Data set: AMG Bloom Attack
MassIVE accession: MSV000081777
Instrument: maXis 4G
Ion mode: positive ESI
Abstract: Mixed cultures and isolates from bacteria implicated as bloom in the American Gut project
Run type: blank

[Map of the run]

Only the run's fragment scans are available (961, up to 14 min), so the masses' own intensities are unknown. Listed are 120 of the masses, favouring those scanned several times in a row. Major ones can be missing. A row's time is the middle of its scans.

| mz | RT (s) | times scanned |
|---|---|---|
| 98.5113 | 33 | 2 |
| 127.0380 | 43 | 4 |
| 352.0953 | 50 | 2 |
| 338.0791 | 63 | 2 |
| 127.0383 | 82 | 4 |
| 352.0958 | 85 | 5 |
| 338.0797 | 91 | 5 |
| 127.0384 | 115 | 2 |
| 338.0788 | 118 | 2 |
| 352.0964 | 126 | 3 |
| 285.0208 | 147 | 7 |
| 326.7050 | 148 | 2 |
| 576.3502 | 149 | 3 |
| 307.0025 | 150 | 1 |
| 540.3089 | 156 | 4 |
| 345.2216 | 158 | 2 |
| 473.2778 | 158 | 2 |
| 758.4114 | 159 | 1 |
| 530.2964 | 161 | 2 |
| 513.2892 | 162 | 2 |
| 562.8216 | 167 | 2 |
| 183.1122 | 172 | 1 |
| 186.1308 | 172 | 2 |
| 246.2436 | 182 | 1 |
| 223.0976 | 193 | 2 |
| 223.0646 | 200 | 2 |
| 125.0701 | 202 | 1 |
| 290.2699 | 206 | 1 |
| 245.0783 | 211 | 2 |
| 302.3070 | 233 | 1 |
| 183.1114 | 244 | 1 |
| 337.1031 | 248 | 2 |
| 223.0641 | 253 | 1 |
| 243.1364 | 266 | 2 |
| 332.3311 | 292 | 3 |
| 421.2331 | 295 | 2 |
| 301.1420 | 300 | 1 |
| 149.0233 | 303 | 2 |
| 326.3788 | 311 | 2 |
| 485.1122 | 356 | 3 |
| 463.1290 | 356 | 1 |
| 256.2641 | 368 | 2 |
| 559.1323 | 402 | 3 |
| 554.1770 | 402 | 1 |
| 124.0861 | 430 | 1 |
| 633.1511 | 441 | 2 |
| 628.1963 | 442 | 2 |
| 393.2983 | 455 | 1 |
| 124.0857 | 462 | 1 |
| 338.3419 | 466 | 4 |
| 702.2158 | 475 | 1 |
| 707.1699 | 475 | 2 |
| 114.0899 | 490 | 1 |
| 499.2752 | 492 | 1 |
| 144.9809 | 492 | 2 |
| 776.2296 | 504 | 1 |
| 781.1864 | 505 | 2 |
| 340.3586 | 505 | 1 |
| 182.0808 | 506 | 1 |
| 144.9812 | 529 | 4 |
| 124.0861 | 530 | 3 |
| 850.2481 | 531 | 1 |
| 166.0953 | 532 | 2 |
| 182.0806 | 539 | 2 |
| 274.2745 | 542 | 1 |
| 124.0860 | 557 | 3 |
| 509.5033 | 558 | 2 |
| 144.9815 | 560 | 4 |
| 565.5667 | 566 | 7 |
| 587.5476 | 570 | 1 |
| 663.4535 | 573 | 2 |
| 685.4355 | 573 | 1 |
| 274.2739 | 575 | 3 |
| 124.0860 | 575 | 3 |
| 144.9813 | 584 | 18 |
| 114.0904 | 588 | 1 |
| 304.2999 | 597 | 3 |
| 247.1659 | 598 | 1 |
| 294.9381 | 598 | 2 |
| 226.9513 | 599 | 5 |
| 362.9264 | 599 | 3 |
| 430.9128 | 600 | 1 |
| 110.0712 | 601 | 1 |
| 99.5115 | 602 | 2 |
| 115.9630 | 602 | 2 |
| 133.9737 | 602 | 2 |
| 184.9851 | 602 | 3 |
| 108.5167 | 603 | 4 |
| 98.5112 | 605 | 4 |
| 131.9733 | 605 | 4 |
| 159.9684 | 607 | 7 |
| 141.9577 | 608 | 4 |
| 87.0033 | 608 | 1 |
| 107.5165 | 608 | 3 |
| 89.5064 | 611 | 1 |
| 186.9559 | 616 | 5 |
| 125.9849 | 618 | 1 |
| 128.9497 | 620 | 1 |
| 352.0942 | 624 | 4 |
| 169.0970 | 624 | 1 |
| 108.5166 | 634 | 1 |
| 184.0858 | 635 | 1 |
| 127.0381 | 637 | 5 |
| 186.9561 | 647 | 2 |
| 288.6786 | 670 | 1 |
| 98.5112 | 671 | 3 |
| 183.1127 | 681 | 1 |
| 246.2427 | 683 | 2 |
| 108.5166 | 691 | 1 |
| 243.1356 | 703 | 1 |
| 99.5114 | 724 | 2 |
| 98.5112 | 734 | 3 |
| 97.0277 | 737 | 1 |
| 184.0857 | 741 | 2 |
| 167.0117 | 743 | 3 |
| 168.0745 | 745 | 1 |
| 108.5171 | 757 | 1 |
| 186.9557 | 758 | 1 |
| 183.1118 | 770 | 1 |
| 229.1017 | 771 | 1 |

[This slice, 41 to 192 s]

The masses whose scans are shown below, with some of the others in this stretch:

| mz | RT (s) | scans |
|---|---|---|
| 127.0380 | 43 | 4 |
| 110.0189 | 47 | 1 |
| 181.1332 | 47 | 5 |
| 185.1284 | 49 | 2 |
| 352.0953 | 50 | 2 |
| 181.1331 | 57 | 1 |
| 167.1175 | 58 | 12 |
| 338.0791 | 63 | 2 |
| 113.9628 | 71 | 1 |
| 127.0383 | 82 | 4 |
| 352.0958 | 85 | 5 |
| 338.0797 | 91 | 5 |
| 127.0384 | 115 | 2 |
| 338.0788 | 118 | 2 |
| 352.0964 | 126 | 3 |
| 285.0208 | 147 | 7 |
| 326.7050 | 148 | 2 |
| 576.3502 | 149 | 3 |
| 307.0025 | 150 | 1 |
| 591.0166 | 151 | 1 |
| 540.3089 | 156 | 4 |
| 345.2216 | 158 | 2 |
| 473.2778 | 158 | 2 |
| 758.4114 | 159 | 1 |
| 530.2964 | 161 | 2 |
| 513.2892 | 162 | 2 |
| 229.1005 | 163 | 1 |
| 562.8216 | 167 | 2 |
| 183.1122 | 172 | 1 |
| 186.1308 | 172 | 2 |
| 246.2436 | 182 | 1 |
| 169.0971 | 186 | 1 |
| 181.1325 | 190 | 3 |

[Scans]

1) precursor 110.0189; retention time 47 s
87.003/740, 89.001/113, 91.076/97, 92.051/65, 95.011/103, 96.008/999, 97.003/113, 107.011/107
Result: Reads as inorganic or metal-containing ion. A better scan would help confirm this.

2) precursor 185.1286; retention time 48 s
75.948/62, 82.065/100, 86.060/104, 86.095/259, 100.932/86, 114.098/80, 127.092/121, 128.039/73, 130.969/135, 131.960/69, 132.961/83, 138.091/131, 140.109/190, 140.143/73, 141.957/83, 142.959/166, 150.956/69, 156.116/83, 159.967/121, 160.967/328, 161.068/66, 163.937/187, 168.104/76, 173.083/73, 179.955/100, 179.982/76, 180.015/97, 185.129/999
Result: Tentative composition C9H17N2O2+.

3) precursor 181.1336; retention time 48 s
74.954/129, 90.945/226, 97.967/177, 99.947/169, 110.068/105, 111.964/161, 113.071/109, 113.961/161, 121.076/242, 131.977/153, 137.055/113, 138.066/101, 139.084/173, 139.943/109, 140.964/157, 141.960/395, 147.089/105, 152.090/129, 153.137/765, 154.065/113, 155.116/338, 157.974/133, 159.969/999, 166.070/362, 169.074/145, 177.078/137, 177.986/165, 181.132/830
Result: Neutral losses: C5H8 to 113.071. By mass alone: 113.071 C5H9N2O+.

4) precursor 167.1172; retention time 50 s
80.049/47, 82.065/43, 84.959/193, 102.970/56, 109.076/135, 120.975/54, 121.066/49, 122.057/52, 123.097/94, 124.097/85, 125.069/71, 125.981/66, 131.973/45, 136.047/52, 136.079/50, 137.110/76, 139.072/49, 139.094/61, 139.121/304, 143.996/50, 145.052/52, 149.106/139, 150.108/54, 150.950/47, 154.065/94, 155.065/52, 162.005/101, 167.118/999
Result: Tentative composition C9H15N2O+. A better scan would help confirm this.

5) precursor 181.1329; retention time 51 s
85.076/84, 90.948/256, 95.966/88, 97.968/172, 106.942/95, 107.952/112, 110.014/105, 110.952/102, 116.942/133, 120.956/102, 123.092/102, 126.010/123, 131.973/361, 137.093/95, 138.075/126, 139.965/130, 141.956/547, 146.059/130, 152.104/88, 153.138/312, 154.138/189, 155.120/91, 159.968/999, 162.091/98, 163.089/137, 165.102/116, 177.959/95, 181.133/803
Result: Neutral losses: CO to 153.138. By mass alone: 123.092 C7H11N2+, 85.076 C4H9N2+.

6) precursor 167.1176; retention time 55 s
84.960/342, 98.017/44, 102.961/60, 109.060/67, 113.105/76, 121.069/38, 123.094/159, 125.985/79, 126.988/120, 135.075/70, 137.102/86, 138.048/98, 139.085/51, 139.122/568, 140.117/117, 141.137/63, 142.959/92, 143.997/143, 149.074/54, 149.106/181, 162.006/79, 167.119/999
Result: Ion C9H15N2O+, likely [M+H]+ of C9H14N2O; structure open.

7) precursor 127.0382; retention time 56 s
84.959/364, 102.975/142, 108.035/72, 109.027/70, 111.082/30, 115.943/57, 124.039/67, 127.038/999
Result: Tentative composition C6H7O3+. A better scan would help confirm this.

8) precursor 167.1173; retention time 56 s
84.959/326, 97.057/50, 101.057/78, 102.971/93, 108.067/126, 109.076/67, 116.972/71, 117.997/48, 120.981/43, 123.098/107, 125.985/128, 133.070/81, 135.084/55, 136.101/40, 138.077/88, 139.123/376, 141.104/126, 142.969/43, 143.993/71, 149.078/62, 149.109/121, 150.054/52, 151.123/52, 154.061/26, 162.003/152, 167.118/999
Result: Tentative composition C9H15N2O+. A better scan would help confirm this.

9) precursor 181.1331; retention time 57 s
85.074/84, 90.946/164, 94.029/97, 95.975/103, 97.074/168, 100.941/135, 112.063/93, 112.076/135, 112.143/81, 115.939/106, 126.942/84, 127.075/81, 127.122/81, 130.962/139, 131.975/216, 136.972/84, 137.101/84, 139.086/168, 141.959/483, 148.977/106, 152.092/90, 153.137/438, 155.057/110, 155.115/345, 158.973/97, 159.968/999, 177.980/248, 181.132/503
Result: Neutral losses: CO to 153.137, C3H6 to 139.086. By mass alone: 127.122 C7H15N2+.

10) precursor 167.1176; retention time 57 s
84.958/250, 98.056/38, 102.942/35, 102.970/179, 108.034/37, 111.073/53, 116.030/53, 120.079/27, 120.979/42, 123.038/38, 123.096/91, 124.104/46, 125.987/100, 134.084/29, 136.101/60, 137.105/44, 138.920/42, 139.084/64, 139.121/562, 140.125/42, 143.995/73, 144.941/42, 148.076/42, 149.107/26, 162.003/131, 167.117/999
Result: Tentative composition C9H15N2O+.

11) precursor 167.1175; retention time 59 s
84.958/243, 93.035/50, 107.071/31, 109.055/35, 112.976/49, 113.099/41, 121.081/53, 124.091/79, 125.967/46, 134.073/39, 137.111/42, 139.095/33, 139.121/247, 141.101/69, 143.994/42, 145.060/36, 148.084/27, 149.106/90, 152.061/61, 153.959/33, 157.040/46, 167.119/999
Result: The ion is C9H15N2O+. A better scan would help confirm this.

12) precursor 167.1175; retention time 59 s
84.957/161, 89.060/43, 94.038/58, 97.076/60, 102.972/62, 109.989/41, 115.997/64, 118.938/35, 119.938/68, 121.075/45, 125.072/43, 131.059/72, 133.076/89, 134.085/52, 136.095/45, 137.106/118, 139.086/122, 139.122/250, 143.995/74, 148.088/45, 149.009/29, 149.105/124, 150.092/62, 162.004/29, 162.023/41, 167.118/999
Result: Ion C9H15N2O+, likely [M+H]+ of C9H14N2O; structure open.

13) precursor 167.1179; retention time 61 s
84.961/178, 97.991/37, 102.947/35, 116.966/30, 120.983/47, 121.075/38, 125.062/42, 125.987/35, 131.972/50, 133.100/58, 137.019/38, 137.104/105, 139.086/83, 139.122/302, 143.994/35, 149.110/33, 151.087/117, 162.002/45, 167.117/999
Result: Ion C9H15N2O+, likely [M+H]+ of C9H14N2O; structure open.

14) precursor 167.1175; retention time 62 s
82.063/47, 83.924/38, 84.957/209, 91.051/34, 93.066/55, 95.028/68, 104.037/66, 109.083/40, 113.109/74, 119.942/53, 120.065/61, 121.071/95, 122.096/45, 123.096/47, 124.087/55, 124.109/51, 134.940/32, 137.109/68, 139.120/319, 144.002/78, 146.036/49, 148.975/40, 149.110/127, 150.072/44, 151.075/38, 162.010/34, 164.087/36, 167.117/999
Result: Tentative composition C9H15N2O+.

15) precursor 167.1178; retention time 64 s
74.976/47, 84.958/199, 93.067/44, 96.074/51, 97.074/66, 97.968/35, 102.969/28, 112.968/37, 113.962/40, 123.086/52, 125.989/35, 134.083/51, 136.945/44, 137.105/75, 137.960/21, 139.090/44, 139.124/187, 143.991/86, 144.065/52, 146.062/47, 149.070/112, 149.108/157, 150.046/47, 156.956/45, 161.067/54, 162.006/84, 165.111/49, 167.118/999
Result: Tentative composition C9H15N2O+.

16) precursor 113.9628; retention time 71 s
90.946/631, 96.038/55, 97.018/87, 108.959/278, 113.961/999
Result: Reads as inorganic or metal-containing ion. A better scan would help confirm this.

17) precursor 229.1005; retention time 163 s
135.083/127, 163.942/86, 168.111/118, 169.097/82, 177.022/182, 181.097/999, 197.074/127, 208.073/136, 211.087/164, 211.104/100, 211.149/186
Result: Ranked ion formulas (unconfirmed): C10H17N2O2S+, score 0.68. If C10H17N2O2S+: assigned ions: 211.087 C10H15N2OS+, 197.074 C9H13N2OS+, 181.097 C9H13N2O2+, 169.097 C8H13N2O2+, 135.083 C6H15OS+. Neutral losses: CH4O to 197.074, CH4S to 181.097.

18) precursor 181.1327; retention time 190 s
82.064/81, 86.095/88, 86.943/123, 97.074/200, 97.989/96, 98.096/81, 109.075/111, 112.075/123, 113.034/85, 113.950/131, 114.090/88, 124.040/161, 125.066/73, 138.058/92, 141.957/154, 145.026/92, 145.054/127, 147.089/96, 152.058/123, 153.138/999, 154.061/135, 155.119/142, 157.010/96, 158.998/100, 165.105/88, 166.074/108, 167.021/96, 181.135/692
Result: Tentative composition C10H17N2O+.
Assigned peaks: m/z 82.064 C5H8N+ loss of C5H9NO | m/z 86.095 C5H12N+ loss of C5H5NO | m/z 98.096 C6H12N+ loss of C4H5NO | m/z 109.075 C6H9N2+ loss of C4H8O | m/z 112.075 C6H10NO+ loss of C4H7N | m/z 114.090 C6H12NO+ loss of C4H5N | m/z 153.138 C9H17N2+ loss of CO | m/z 155.119 C8H15N2O+ loss of C2H2 | m/z 181.135 precursor

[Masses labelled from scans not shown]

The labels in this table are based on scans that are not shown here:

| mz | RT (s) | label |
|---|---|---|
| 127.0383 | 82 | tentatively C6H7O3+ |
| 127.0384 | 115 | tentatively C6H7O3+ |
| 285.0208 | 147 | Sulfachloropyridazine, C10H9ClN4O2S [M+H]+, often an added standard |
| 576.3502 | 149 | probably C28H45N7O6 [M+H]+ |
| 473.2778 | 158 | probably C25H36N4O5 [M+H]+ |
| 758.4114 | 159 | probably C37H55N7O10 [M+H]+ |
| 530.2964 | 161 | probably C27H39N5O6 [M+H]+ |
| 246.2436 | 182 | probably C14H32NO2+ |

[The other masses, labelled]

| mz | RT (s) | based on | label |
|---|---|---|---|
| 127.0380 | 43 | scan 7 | tentatively C6H7O3+ |
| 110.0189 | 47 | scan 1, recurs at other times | probably an inorganic or metal-containing ion (perhaps background, or a peak's tail) |
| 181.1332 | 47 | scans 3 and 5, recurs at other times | unassigned (perhaps background, or a peak's tail) |
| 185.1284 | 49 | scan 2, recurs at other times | tentatively C9H17N2O2+ (perhaps background, or a peak's tail) |
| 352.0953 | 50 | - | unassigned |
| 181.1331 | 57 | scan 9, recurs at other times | unassigned (perhaps background, or a peak's tail) |
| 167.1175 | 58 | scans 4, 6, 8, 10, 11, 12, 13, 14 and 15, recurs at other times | probably C9H14N2O [M+H]+ (perhaps background, or a peak's tail) |
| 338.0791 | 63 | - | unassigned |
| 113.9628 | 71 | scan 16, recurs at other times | probably an inorganic or metal-containing ion (perhaps background, or a peak's tail) |
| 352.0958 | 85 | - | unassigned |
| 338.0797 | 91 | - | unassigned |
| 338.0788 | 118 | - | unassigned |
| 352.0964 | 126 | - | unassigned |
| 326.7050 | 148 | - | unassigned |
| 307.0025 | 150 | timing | probably [M+Na]+ of the molecule that gives 285.0208 (Sulfachloropyridazine), often an added standard |
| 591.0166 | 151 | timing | probably [2M+Na]+ of the molecule that gives 285.0208 (Sulfachloropyridazine), often an added standard |
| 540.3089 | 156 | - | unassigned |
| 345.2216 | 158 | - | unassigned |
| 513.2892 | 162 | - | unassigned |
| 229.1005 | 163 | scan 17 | unassigned |
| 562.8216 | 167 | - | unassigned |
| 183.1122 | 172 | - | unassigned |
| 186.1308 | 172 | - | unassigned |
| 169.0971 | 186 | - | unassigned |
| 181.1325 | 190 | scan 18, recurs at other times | tentatively C10H17N2O+ (perhaps background, or a peak's tail) |

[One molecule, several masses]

- At 147 s, 3 masses probably come from one molecule, Sulfachloropyridazine (C10H9ClN4O2S), often an added standard: 285.0208 [M+H]+, 307.0025 [M+Na]+ and 591.0166 [2M+Na]+.